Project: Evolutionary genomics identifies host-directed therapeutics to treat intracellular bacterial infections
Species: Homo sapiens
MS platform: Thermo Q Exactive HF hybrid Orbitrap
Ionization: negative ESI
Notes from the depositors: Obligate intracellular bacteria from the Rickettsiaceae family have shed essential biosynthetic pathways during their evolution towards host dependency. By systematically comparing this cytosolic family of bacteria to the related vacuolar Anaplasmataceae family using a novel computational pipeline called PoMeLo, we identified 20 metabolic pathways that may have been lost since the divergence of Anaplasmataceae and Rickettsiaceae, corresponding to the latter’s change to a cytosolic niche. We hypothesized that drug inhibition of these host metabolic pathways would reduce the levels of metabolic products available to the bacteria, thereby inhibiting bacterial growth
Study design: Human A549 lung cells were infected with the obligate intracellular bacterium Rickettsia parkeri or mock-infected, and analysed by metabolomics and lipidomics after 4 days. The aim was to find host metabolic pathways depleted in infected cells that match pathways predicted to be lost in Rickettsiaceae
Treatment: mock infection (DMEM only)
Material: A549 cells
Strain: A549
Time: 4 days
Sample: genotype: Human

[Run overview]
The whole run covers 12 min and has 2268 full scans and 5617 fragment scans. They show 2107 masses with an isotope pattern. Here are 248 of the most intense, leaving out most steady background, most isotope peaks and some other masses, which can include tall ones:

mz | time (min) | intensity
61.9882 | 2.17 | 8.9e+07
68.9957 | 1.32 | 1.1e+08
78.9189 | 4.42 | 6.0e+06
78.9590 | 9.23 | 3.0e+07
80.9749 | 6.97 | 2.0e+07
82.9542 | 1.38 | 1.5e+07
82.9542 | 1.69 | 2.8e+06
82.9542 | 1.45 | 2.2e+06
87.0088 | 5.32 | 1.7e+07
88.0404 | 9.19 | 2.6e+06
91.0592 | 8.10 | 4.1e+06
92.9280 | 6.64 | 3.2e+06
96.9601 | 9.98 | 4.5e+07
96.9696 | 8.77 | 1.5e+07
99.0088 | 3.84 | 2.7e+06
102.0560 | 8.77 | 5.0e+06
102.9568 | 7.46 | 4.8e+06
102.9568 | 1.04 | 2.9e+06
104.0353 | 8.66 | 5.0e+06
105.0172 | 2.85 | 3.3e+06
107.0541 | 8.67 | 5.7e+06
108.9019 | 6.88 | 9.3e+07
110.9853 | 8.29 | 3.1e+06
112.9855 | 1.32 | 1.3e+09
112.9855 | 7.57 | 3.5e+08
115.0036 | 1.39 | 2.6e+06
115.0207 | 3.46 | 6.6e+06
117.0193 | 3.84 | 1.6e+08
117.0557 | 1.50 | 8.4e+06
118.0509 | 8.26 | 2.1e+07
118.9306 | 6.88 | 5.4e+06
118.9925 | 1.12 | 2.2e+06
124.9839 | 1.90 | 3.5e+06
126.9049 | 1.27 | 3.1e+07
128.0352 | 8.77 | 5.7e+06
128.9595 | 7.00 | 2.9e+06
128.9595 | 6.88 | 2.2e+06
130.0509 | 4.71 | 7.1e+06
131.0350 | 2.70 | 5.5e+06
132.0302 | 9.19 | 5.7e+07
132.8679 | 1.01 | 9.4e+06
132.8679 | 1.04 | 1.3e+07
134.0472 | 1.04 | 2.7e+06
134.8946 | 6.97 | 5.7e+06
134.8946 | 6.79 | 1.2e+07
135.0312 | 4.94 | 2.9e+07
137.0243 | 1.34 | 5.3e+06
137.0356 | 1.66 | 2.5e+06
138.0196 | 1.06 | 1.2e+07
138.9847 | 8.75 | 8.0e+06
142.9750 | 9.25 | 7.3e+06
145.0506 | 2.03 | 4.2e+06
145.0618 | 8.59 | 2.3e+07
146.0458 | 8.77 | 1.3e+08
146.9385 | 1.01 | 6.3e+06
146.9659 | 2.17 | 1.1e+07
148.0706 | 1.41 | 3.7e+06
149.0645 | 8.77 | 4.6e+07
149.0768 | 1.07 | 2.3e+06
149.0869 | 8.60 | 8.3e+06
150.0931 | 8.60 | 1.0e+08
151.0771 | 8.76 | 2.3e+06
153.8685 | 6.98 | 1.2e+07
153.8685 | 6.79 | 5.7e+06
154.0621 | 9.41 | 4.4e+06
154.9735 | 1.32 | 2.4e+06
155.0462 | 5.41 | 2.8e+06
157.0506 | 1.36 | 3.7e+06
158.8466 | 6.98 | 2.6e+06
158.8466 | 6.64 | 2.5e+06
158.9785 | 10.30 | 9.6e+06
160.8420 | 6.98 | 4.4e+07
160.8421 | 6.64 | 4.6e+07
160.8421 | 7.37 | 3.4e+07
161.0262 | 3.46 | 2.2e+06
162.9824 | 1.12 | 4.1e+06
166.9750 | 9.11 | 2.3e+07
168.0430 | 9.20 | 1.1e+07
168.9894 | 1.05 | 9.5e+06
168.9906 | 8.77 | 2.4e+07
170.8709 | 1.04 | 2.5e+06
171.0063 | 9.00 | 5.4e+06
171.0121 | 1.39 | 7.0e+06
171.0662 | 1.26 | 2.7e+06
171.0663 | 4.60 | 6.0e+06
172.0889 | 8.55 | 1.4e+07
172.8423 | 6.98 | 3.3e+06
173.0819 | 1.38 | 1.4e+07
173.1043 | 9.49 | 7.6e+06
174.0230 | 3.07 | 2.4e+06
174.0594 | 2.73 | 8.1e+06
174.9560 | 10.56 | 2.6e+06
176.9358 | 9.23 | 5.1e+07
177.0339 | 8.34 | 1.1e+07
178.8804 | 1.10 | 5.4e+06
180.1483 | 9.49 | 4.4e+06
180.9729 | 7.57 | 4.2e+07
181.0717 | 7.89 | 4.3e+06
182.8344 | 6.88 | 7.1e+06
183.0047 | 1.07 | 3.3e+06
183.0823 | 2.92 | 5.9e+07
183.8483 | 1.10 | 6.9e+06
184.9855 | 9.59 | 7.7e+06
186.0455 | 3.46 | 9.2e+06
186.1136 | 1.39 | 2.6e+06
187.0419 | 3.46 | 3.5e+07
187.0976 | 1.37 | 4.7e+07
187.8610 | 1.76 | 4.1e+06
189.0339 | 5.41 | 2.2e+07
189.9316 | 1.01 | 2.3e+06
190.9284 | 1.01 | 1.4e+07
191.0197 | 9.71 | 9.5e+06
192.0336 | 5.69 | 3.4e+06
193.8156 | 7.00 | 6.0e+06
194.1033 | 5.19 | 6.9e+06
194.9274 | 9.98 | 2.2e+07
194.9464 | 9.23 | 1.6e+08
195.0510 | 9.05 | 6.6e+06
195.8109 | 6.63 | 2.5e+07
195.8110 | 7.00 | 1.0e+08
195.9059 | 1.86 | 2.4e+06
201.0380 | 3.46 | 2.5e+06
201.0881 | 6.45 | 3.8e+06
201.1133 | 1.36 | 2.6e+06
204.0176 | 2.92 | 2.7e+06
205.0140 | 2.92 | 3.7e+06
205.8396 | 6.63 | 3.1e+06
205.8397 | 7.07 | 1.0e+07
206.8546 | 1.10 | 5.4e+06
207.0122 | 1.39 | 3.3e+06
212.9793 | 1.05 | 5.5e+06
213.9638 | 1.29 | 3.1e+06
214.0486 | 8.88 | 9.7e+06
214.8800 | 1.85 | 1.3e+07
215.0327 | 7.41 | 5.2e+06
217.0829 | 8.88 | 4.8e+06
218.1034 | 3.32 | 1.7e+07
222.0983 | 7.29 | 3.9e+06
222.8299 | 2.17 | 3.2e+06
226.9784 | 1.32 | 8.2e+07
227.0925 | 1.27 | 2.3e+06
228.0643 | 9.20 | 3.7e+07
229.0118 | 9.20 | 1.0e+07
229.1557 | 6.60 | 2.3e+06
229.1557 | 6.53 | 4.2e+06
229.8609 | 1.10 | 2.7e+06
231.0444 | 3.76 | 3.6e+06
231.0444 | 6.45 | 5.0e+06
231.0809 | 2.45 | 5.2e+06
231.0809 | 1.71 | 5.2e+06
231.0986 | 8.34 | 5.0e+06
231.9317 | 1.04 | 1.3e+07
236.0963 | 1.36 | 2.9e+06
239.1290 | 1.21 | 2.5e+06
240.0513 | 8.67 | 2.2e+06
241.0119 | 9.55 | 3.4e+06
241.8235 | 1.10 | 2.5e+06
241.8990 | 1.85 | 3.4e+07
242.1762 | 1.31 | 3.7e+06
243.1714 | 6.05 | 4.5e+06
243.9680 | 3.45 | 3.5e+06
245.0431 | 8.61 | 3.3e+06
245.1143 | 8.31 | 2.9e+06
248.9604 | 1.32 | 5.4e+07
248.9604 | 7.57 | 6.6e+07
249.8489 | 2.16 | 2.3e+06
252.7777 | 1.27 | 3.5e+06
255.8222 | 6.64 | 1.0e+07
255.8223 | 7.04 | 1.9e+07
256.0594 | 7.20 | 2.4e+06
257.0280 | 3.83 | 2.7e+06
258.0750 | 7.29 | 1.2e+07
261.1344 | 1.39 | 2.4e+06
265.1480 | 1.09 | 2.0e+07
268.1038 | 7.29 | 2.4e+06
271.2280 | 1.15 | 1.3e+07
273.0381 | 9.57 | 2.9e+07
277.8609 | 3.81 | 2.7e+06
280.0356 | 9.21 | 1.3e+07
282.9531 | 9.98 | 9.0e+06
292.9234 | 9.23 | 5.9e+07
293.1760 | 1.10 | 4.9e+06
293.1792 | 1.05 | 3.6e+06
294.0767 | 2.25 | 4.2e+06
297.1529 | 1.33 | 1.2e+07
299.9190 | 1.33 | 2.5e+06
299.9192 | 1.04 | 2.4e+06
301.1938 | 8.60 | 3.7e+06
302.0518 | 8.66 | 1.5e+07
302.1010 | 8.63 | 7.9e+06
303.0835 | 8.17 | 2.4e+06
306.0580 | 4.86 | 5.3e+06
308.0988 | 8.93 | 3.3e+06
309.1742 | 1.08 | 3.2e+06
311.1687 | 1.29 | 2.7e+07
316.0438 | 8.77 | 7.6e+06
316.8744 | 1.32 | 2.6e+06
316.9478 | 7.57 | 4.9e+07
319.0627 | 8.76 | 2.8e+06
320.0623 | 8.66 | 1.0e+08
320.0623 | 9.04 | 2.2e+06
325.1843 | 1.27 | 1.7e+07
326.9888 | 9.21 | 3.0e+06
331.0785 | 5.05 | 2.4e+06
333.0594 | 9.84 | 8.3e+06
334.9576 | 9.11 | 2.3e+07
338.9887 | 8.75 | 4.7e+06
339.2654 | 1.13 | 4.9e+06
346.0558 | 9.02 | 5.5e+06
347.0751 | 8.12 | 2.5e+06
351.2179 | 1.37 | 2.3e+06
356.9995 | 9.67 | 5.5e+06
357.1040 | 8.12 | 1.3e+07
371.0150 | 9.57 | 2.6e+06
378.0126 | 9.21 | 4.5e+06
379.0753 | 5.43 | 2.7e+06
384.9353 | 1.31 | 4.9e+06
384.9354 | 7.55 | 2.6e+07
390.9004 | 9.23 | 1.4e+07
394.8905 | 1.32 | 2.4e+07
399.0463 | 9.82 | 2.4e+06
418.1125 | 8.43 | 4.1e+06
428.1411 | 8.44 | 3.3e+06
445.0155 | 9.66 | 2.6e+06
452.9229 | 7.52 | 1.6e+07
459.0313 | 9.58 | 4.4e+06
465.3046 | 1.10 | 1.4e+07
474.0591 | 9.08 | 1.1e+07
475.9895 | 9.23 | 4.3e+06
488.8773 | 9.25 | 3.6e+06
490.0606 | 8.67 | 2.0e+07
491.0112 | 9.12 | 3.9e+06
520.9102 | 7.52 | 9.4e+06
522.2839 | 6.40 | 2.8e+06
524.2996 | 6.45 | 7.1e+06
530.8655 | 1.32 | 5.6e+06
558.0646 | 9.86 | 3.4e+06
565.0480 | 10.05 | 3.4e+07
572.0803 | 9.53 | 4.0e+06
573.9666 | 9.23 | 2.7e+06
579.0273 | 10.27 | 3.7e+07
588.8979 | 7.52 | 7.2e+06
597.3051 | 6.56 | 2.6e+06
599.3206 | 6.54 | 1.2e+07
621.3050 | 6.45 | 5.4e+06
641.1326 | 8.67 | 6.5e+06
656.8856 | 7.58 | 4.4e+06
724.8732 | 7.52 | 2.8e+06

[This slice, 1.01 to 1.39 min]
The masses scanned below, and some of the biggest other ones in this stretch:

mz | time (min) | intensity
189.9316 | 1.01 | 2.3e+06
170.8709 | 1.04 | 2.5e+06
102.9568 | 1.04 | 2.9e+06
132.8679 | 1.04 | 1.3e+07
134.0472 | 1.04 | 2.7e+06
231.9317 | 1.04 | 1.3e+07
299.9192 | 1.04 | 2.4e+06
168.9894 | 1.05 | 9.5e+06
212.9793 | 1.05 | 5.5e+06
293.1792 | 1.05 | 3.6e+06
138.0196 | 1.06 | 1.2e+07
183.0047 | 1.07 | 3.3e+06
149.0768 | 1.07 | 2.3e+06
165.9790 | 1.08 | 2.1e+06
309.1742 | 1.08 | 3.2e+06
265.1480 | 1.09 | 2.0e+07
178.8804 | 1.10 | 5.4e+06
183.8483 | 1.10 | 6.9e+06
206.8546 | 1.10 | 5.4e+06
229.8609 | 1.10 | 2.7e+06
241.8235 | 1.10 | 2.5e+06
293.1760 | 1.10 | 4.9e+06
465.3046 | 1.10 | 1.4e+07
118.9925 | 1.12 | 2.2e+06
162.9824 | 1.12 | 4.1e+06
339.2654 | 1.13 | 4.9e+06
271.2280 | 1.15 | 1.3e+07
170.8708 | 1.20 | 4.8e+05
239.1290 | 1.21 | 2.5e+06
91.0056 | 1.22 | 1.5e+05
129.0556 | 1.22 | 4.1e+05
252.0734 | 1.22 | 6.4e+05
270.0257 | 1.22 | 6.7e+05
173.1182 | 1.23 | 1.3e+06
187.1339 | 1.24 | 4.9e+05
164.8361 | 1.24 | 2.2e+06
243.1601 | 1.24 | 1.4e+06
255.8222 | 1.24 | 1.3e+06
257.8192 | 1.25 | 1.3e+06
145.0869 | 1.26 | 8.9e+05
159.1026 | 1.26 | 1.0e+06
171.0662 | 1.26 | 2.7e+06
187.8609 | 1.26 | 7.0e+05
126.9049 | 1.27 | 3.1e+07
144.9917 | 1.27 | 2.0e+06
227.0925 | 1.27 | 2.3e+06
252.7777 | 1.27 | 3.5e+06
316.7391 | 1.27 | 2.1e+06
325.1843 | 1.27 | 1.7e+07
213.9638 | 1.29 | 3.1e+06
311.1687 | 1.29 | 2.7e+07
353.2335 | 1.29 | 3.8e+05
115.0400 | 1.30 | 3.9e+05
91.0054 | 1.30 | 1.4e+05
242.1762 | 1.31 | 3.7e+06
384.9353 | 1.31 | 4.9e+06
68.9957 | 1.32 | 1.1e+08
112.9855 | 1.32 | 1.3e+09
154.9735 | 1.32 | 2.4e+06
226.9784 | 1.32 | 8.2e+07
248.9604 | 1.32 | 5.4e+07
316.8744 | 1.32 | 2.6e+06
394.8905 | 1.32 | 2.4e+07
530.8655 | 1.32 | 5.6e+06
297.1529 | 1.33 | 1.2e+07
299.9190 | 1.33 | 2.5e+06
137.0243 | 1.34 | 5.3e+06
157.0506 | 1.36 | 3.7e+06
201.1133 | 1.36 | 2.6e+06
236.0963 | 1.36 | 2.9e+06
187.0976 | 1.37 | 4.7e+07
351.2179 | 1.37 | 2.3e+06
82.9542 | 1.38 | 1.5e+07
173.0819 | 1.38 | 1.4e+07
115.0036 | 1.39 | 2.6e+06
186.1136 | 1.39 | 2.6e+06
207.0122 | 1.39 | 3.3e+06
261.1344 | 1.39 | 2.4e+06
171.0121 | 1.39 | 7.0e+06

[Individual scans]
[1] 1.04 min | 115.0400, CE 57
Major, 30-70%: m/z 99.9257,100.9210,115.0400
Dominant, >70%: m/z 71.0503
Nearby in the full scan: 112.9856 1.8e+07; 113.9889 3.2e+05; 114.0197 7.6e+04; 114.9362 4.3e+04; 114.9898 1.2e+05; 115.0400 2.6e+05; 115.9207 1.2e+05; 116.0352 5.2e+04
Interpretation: C5H7O3-; most likely C5H8O3 as [M-H]-. No structure assigned. Estimated probability 0.95.
Structure candidates for C5H8O3 [M-H]-, most likely first: 3-Oxopentanoic acid, CCC(=O)CC(=O)O, p=0.29 | 5-oxopentanoate, O=CCCCC(=O)O, p=0.09 | 4-hydroxypent-2-enoic acid, CC(O)C=CC(=O)O, p=0.08 | alpha-Ketoisovaleric acid, CC(C)C(=O)C(=O)O, p=0.05 | something else, p=0.49

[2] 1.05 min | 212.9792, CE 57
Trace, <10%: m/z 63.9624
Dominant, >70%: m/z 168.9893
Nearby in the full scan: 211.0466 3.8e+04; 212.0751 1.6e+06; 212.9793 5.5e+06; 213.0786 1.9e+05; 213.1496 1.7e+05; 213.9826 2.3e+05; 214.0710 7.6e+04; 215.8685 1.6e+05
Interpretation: Best structure, with high confidence: PFBA, O=C(O)C(F)(F)C(F)(F)C(F)(F)F (C4HF7O2, [M-H]-). Estimated probability 0.94. Class: Alkyl halides.
Structure candidates for C4HF7O2 [M-H]-, most likely first: PFBA, O=C(O)C(F)(F)C(F)(F)C(F)(F)F, p=0.94 | something else, p=0.06

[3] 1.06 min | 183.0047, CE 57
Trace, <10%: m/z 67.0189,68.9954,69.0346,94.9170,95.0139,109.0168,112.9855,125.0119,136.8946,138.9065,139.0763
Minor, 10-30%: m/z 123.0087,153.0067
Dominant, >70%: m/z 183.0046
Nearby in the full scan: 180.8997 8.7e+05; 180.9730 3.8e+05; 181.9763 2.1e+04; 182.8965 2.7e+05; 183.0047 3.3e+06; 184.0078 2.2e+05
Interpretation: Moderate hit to 2,4-Dinitrophenol, O=[N+]([O-])c1ccc(O)c([N+](=O)[O-])c1; C6H4N2O5 as [M-H]-. The formula is firmer than the structure.

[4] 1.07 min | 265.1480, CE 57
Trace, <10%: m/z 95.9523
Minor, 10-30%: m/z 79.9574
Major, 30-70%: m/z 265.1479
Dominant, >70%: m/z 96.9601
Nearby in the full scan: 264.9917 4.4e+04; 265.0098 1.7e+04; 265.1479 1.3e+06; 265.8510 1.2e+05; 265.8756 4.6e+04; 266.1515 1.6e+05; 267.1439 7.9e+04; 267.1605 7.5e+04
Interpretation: Dodecyl sulfate, CCCCCCCCCCCCOS(=O)(=O)O or a close isomer (C12H26O4S, [M-H]-). Estimated probability 0.91.

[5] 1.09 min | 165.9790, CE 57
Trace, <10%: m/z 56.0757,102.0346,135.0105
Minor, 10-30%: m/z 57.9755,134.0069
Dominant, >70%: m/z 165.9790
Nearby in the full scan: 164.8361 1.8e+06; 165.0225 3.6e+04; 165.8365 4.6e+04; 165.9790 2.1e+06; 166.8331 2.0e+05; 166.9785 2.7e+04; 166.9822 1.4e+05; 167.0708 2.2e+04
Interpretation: Best structure, with high confidence: 2-Mercaptobenzothiazole, Sc1nc2ccccc2s1 (C7H5NS2, [M-H]-). Estimated probability 0.91.
Structure candidates for C7H5NS2 [M-H]-, most likely first: 2-Mercaptobenzothiazole, Sc1nc2ccccc2s1, p=0.91 | something else, p=0.09

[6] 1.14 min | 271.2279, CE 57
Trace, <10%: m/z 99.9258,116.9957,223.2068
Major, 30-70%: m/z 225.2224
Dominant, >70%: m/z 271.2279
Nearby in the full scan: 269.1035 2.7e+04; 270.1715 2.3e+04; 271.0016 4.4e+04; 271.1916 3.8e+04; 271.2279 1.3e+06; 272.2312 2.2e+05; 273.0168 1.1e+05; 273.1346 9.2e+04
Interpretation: The ion is C16H31O3-. Estimated probability 1.00. Class: Fatty Acyls.

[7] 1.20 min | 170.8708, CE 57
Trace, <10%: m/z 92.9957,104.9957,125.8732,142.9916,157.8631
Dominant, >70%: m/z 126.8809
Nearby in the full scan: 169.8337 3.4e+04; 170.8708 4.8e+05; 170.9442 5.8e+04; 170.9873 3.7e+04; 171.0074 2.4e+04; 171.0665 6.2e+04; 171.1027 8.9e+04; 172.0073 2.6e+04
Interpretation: Reads as inorganic or metal-containing ion. Estimated probability 0.80.

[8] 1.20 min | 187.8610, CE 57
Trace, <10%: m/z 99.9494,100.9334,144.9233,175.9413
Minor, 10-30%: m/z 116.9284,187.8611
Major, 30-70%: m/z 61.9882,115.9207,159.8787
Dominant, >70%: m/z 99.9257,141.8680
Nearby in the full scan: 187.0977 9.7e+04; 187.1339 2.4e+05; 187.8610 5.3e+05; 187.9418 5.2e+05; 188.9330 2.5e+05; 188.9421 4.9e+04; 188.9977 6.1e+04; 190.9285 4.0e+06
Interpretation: Reads as inorganic or metal-containing ion. Estimated probability 0.80. The spectrum may be mixed.

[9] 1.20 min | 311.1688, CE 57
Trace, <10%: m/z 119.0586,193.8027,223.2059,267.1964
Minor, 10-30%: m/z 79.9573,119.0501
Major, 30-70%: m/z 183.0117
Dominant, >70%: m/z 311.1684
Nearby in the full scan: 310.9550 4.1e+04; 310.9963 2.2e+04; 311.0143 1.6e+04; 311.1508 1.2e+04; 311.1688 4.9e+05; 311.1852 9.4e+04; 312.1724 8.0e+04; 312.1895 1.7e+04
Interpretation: C17H27O3S-; most likely C17H28O3S as [M-H]-. No structure assigned. Estimated probability 0.97.
Structure candidates for C17H28O3S [M-H]-, most likely first: 4-undecan-3-ylbenzenesulfonic acid, CCCCCCCCC(CC)c1ccc(S(=O)(=O)O)cc1, p=0.08 | 4-undecan-2-ylbenzenesulfonic acid, CCCCCCCCCC(C)c1ccc(S(=O)(=O)O)cc1, p=0.08 | something else, p=0.84

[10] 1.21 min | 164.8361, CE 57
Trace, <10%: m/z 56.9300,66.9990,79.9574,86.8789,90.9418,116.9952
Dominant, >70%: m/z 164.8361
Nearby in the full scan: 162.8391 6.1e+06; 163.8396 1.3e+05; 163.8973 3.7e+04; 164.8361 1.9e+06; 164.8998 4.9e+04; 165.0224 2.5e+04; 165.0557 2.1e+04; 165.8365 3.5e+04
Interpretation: Reads as inorganic or metal-containing ion. Estimated probability 0.65.

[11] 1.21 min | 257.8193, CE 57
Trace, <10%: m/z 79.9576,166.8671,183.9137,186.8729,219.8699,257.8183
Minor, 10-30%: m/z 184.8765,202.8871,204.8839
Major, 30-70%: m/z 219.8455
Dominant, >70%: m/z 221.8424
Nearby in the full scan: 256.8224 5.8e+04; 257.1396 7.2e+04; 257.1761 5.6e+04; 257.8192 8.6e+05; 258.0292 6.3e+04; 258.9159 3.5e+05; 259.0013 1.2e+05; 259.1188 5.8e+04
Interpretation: Reads as inorganic or metal-containing ion. Estimated probability 0.80.

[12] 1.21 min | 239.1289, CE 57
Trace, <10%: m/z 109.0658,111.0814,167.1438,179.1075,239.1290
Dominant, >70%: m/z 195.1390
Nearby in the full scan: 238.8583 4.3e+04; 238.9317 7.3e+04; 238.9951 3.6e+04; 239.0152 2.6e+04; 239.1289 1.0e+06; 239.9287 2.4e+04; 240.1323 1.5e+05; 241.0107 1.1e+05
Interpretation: C13H19O4-; most likely C13H20O4 as [M-H]-. No structure assigned. Estimated probability 0.99.
Structure candidates for C13H20O4 [M-H]-, most likely first: CC(C)CC(=O)C1=C(O)C(CC(C)C)OC1=O, p=0.08 | 2-heptyl-4-methylidene-5-oxooxolane-3-carboxylic acid, C=C1C(=O)OC(CCCCCCC)C1C(=O)O, p=0.03 | something else, p=0.89

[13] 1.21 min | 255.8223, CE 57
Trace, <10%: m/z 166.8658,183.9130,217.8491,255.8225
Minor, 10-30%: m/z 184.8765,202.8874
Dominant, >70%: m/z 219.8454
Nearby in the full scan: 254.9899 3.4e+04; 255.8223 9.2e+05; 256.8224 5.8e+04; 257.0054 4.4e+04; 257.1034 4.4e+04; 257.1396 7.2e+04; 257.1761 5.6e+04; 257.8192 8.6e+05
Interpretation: Reads as inorganic or metal-containing ion. Estimated probability 0.80.

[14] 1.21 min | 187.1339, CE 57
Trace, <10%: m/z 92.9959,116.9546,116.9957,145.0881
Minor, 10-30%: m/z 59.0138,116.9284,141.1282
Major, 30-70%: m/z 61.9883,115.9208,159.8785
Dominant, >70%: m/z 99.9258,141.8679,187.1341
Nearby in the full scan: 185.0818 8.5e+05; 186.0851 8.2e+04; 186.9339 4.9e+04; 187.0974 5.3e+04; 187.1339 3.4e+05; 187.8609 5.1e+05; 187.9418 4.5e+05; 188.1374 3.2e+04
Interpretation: Precursor loses CH2O2 to 141.1282. The ion is C10H19O3-. This scan alone may not settle the call. Some main peaks are unassigned, so the spectrum may be mixed.

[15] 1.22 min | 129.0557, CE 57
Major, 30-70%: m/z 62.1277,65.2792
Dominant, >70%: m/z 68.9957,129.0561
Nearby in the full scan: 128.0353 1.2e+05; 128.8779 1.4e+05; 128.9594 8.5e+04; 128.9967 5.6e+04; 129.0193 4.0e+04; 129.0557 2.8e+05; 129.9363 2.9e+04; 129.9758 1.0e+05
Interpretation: Tentative composition C6H9O3-. This scan alone may not settle the call. The spectrum may be mixed.

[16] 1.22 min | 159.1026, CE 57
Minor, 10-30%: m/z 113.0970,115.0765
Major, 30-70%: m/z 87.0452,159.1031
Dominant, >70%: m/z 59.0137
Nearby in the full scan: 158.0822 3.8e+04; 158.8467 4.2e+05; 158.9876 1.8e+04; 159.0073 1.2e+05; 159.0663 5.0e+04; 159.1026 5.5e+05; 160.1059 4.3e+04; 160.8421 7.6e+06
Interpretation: The ion is C8H15O3-. Estimated probability 0.99.

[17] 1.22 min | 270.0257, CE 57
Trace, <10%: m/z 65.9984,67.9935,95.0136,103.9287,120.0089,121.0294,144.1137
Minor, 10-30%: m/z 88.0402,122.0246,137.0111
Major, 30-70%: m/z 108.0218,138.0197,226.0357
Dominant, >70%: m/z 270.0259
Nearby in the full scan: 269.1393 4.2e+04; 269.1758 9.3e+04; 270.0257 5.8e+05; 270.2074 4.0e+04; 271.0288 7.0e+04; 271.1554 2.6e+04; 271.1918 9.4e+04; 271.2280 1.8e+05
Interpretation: C10H8NO8-; most likely C10H9NO8 as [M-H]-. No structure assigned. Estimated probability 0.93. Class: Benzene and substituted derivatives.

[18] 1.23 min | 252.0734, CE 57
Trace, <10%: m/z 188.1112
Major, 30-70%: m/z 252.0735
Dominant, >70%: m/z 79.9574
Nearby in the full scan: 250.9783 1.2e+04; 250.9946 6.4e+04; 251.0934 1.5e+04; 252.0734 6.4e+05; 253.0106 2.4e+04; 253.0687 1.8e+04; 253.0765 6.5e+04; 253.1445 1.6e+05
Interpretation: C9H18NO3S2-; most likely C9H19NO3S2 as [M-H]-. No structure assigned. Estimated probability 0.89.
Structure candidates for C9H19NO3S2 [M-H]-, most likely first: 3-(2-sulfosulfanylethylamino)propylcyclobutane, O=S(=O)(O)SCCNCCCC1CCC1, p=0.22 | (2-sulfosulfanylethylamino)methylcyclohexane, O=S(=O)(O)SCCNCC1CCCCC1, p=0.06 | (2-sulfosulfanylethylamino)cycloheptane, O=S(=O)(O)SCCNC1CCCCCC1, p=0.06 | 1-(2-sulfosulfanylethyl)azocane, O=S(=O)(O)SCCN1CCCCCCC1, p=0.04 | 1-(4-sulfosulfanylbutyl)piperidine, O=S(=O)(O)SCCCCN1CCCCC1, p=0.03 | something else, p=0.59

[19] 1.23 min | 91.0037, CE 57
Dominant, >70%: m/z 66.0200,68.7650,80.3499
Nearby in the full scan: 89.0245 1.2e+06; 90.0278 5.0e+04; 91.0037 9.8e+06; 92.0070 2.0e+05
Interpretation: Tentative composition C2H3O4-. This scan alone may not settle the call. Some main peaks are unassigned, so the spectrum may be mixed.

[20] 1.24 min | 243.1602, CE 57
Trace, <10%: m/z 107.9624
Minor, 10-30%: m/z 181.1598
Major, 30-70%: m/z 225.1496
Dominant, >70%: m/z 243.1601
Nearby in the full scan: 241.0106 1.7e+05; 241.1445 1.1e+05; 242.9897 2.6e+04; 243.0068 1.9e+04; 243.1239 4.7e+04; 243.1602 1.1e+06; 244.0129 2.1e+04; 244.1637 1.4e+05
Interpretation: C13H23O4-; most likely C13H24O4 as [M-H]-. No structure assigned. Estimated probability 0.94.

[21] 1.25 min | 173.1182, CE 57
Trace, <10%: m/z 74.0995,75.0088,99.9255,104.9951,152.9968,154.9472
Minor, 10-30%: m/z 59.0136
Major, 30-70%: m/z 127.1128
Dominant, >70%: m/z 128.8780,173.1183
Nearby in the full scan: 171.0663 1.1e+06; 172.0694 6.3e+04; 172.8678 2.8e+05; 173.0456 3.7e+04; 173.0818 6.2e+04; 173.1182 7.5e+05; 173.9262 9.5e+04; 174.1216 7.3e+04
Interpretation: Precursor loses CH2O2 to 127.1128. The ion is C9H17O3-.

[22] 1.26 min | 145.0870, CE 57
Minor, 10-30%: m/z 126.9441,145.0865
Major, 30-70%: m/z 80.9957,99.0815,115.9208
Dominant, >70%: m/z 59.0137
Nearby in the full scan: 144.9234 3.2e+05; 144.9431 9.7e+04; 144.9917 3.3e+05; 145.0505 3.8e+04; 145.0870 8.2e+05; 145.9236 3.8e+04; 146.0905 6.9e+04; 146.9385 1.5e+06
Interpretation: Precursor loses CH2O2 to 99.0815. Tentative composition C7H13O3-. Estimated probability 0.82.

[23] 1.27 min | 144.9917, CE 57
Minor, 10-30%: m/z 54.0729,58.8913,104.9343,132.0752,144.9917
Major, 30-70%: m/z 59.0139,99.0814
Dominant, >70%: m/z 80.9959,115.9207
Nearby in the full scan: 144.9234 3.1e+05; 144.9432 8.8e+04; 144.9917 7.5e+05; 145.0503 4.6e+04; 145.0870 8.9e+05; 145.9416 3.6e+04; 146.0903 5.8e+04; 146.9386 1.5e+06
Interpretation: Tentative composition C3HF4O2-. Some main peaks are unassigned, so the spectrum may be mixed. The spectrum may be mixed.

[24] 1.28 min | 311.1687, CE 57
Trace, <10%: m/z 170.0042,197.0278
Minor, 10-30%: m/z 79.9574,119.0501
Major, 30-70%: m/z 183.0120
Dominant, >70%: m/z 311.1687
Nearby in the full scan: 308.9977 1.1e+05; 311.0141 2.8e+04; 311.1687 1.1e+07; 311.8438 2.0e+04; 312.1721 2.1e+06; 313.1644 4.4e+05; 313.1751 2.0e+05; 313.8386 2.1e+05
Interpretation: The ion is C17H27O3S-. Estimated probability 1.00.

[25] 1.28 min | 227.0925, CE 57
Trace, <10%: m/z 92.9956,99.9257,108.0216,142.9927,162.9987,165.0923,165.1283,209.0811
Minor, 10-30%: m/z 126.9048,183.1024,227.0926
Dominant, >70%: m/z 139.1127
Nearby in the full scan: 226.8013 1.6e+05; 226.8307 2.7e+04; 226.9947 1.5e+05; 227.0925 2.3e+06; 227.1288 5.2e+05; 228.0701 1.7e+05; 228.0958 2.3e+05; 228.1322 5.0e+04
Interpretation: C11H15O5-; most likely C11H16O5 as [M-H]-. No structure assigned. Estimated probability 0.99.

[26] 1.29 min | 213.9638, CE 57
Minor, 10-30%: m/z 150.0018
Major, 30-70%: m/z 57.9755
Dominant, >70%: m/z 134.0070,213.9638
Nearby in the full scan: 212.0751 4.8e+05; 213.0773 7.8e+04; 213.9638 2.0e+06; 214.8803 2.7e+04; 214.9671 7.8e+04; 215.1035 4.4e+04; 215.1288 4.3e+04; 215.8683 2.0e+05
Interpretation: C7H4NO3S2-; most likely C7H5NO3S2 as [M-H]-. No structure assigned. Estimated probability 1.00. Class: Benzothiazoles.
Structure candidates for C7H5NO3S2 [M-H]-, most likely first: 2-Benzothiazolesulfonic acid, O=S(=O)(O)c1nc2ccccc2s1, p=0.50 | something else, p=0.50

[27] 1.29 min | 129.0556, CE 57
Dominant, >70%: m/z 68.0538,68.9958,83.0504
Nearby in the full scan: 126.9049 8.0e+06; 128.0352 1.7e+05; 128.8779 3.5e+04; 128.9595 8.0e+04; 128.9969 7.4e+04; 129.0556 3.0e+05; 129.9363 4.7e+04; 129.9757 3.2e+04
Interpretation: Precursor loses CH2O2 to 83.0504. The ion is C6H9O3-.

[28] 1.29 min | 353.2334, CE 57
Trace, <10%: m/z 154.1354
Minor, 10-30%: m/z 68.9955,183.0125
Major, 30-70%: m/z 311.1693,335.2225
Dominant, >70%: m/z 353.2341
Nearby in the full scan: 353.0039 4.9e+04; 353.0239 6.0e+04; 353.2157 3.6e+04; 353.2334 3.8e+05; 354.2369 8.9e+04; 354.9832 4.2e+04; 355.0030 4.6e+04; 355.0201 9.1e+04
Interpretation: Precursor loses H2O to 335.2225. C20H33O5-; most likely C20H34O5 as [M-H]-. No structure assigned.

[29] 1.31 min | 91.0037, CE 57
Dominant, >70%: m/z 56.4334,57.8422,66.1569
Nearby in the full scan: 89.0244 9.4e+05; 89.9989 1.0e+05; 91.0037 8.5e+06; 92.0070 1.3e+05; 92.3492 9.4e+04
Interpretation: Tentative composition C2H3O4-. This scan alone may not settle the call. Some main peaks are unassigned, so the spectrum may be mixed.

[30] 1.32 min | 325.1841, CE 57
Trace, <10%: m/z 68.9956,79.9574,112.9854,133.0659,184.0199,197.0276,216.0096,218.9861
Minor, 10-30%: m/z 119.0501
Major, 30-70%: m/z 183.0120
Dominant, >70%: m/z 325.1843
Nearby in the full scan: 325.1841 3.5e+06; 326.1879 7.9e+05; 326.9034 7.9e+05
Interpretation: C18H29O3S-; most likely C18H30O3S as [M-H]-. No structure assigned. Estimated probability 0.96. Class: Benzene and substituted derivatives.
Structure candidates for C18H30O3S [M-H]-, most likely first: 4-dodecan-3-ylbenzenesulfonic acid, CCCCCCCCCC(CC)c1ccc(S(=O)(=O)O)cc1, p=0.14 | 2-dodecan-3-ylbenzenesulfonic acid, CCCCCCCCCC(CC)c1ccccc1S(=O)(=O)O, p=0.05 | 4-dodecan-2-ylbenzenesulfonic acid, CCCCCCCCCCC(C)c1ccc(S(=O)(=O)O)cc1, p=0.05 | something else, p=0.76

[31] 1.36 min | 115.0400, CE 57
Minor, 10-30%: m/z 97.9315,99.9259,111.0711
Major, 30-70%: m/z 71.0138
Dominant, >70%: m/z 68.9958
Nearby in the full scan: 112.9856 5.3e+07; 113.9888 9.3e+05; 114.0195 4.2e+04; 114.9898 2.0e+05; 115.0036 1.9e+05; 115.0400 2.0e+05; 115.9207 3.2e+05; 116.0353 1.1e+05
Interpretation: C5H7O3-; most likely C5H8O3 as [M-H]-. No structure assigned. Some main peaks are unassigned, so the spectrum may be mixed. The spectrum may be mixed.

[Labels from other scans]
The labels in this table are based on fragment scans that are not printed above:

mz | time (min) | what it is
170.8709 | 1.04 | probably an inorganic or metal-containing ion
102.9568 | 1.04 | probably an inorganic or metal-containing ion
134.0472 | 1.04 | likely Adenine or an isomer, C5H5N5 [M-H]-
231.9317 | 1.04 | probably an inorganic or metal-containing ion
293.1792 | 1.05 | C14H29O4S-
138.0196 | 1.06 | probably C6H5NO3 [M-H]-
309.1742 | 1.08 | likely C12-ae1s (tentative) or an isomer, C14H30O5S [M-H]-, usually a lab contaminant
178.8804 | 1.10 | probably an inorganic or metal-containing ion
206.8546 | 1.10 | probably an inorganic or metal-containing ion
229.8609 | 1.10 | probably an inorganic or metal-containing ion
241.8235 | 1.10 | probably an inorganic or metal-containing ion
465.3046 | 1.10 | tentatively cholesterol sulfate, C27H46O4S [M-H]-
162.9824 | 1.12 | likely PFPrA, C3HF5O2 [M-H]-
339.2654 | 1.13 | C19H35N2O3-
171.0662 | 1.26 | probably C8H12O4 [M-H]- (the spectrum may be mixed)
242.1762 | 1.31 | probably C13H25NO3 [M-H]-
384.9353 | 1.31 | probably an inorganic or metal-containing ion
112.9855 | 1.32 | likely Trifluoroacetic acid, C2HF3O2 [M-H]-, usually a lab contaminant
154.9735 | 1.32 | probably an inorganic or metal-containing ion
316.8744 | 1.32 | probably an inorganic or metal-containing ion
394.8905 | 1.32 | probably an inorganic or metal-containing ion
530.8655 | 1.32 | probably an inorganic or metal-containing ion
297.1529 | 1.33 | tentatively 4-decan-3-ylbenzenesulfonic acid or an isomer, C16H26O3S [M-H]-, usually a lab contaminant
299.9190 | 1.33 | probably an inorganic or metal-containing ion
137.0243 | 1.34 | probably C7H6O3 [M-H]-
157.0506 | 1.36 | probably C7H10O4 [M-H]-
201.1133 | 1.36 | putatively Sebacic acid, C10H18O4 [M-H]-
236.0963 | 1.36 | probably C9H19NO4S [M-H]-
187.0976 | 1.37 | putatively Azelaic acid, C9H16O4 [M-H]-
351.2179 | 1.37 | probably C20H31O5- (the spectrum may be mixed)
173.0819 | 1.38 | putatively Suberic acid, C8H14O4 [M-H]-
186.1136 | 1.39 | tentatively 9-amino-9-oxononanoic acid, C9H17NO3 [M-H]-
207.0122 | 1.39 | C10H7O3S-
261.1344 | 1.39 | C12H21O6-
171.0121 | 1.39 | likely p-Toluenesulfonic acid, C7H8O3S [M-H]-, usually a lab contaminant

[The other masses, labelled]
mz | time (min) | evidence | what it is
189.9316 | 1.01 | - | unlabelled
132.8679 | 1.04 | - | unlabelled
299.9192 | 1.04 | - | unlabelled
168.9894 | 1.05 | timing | probably an in-source fragment of the molecule that gives 212.9793 (PFBA), usually a lab contaminant
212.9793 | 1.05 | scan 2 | PFBA, C4HF7O2 [M-H]-, usually a lab contaminant
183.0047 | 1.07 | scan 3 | tentatively 2,4-Dinitrophenol or an isomer, C6H4N2O5 [M-H]-
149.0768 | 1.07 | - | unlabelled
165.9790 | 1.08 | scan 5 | 2-Mercaptobenzothiazole, C7H5NS2 [M-H]-, usually a lab contaminant
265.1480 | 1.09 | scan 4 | Dodecyl sulfate or an isomer, C12H26O4S [M-H]-, usually a lab contaminant
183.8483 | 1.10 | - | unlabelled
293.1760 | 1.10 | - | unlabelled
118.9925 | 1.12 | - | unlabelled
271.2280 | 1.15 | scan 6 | C16H31O3-
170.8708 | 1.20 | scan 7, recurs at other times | probably an inorganic or metal-containing ion (perhaps background, or a peak's tail)
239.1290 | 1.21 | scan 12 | probably C13H20O4 [M-H]-
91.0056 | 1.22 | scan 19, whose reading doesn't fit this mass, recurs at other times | unlabelled (perhaps background, or a peak's tail)
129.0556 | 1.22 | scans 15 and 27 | tentatively C6H9O3- (the spectrum may be mixed)
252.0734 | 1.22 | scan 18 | probably C9H19NO3S2 [M-H]-
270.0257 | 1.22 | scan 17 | probably C10H9NO8 [M-H]-
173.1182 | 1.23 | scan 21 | probably C9H17O3-
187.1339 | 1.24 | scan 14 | probably C10H19O3- (the spectrum may be mixed)
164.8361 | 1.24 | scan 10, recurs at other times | probably an inorganic or metal-containing ion (perhaps background, or a peak's tail)
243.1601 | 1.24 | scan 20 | probably C13H24O4 [M-H]-
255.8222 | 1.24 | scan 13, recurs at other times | probably an inorganic or metal-containing ion (perhaps background, or a peak's tail)
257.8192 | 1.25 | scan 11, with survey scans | probably an isotope peak of 255.8222
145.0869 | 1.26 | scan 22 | tentatively C7H13O3-
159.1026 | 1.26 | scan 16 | C8H15O3-
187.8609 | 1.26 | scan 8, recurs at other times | probably an inorganic or metal-containing ion (perhaps background, or a peak's tail)
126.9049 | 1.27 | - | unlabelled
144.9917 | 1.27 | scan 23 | tentatively C3HF4O2- (the spectrum may be mixed)
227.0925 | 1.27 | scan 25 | probably C11H16O5 [M-H]-
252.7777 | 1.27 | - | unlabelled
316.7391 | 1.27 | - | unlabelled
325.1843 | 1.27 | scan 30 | probably C18H30O3S [M-H]-
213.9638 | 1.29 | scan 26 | probably C7H5NO3S2 [M-H]-
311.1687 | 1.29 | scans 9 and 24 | probably C17H28O3S [M-H]-
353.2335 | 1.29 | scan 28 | probably C20H34O5 [M-H]-
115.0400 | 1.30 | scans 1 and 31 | probably C5H8O3 [M-H]-
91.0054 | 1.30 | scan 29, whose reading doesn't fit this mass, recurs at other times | unlabelled (perhaps background, or a peak's tail)
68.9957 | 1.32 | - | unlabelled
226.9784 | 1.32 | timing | probably [2M-H]- of the molecule that gives 112.9855 (likely Trifluoroacetic acid), usually a lab contaminant
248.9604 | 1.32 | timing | probably [2M+Na-2H]- of the molecule that gives 112.9855 (likely Trifluoroacetic acid), usually a lab contaminant
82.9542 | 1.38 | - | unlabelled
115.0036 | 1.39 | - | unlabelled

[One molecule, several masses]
- At 1.05 min, 2 masses probably come from one molecule, PFBA (C4HF7O2), usually a lab contaminant: 212.9793 [M-H]- and 168.9894 fragment.
- At 1.32 min, 3 masses probably come from one molecule, likely Trifluoroacetic acid (C2HF3O2), usually a lab contaminant: 112.9855 [M-H]-, 226.9784 [2M-H]- and 248.9604 [2M+Na-2H]-.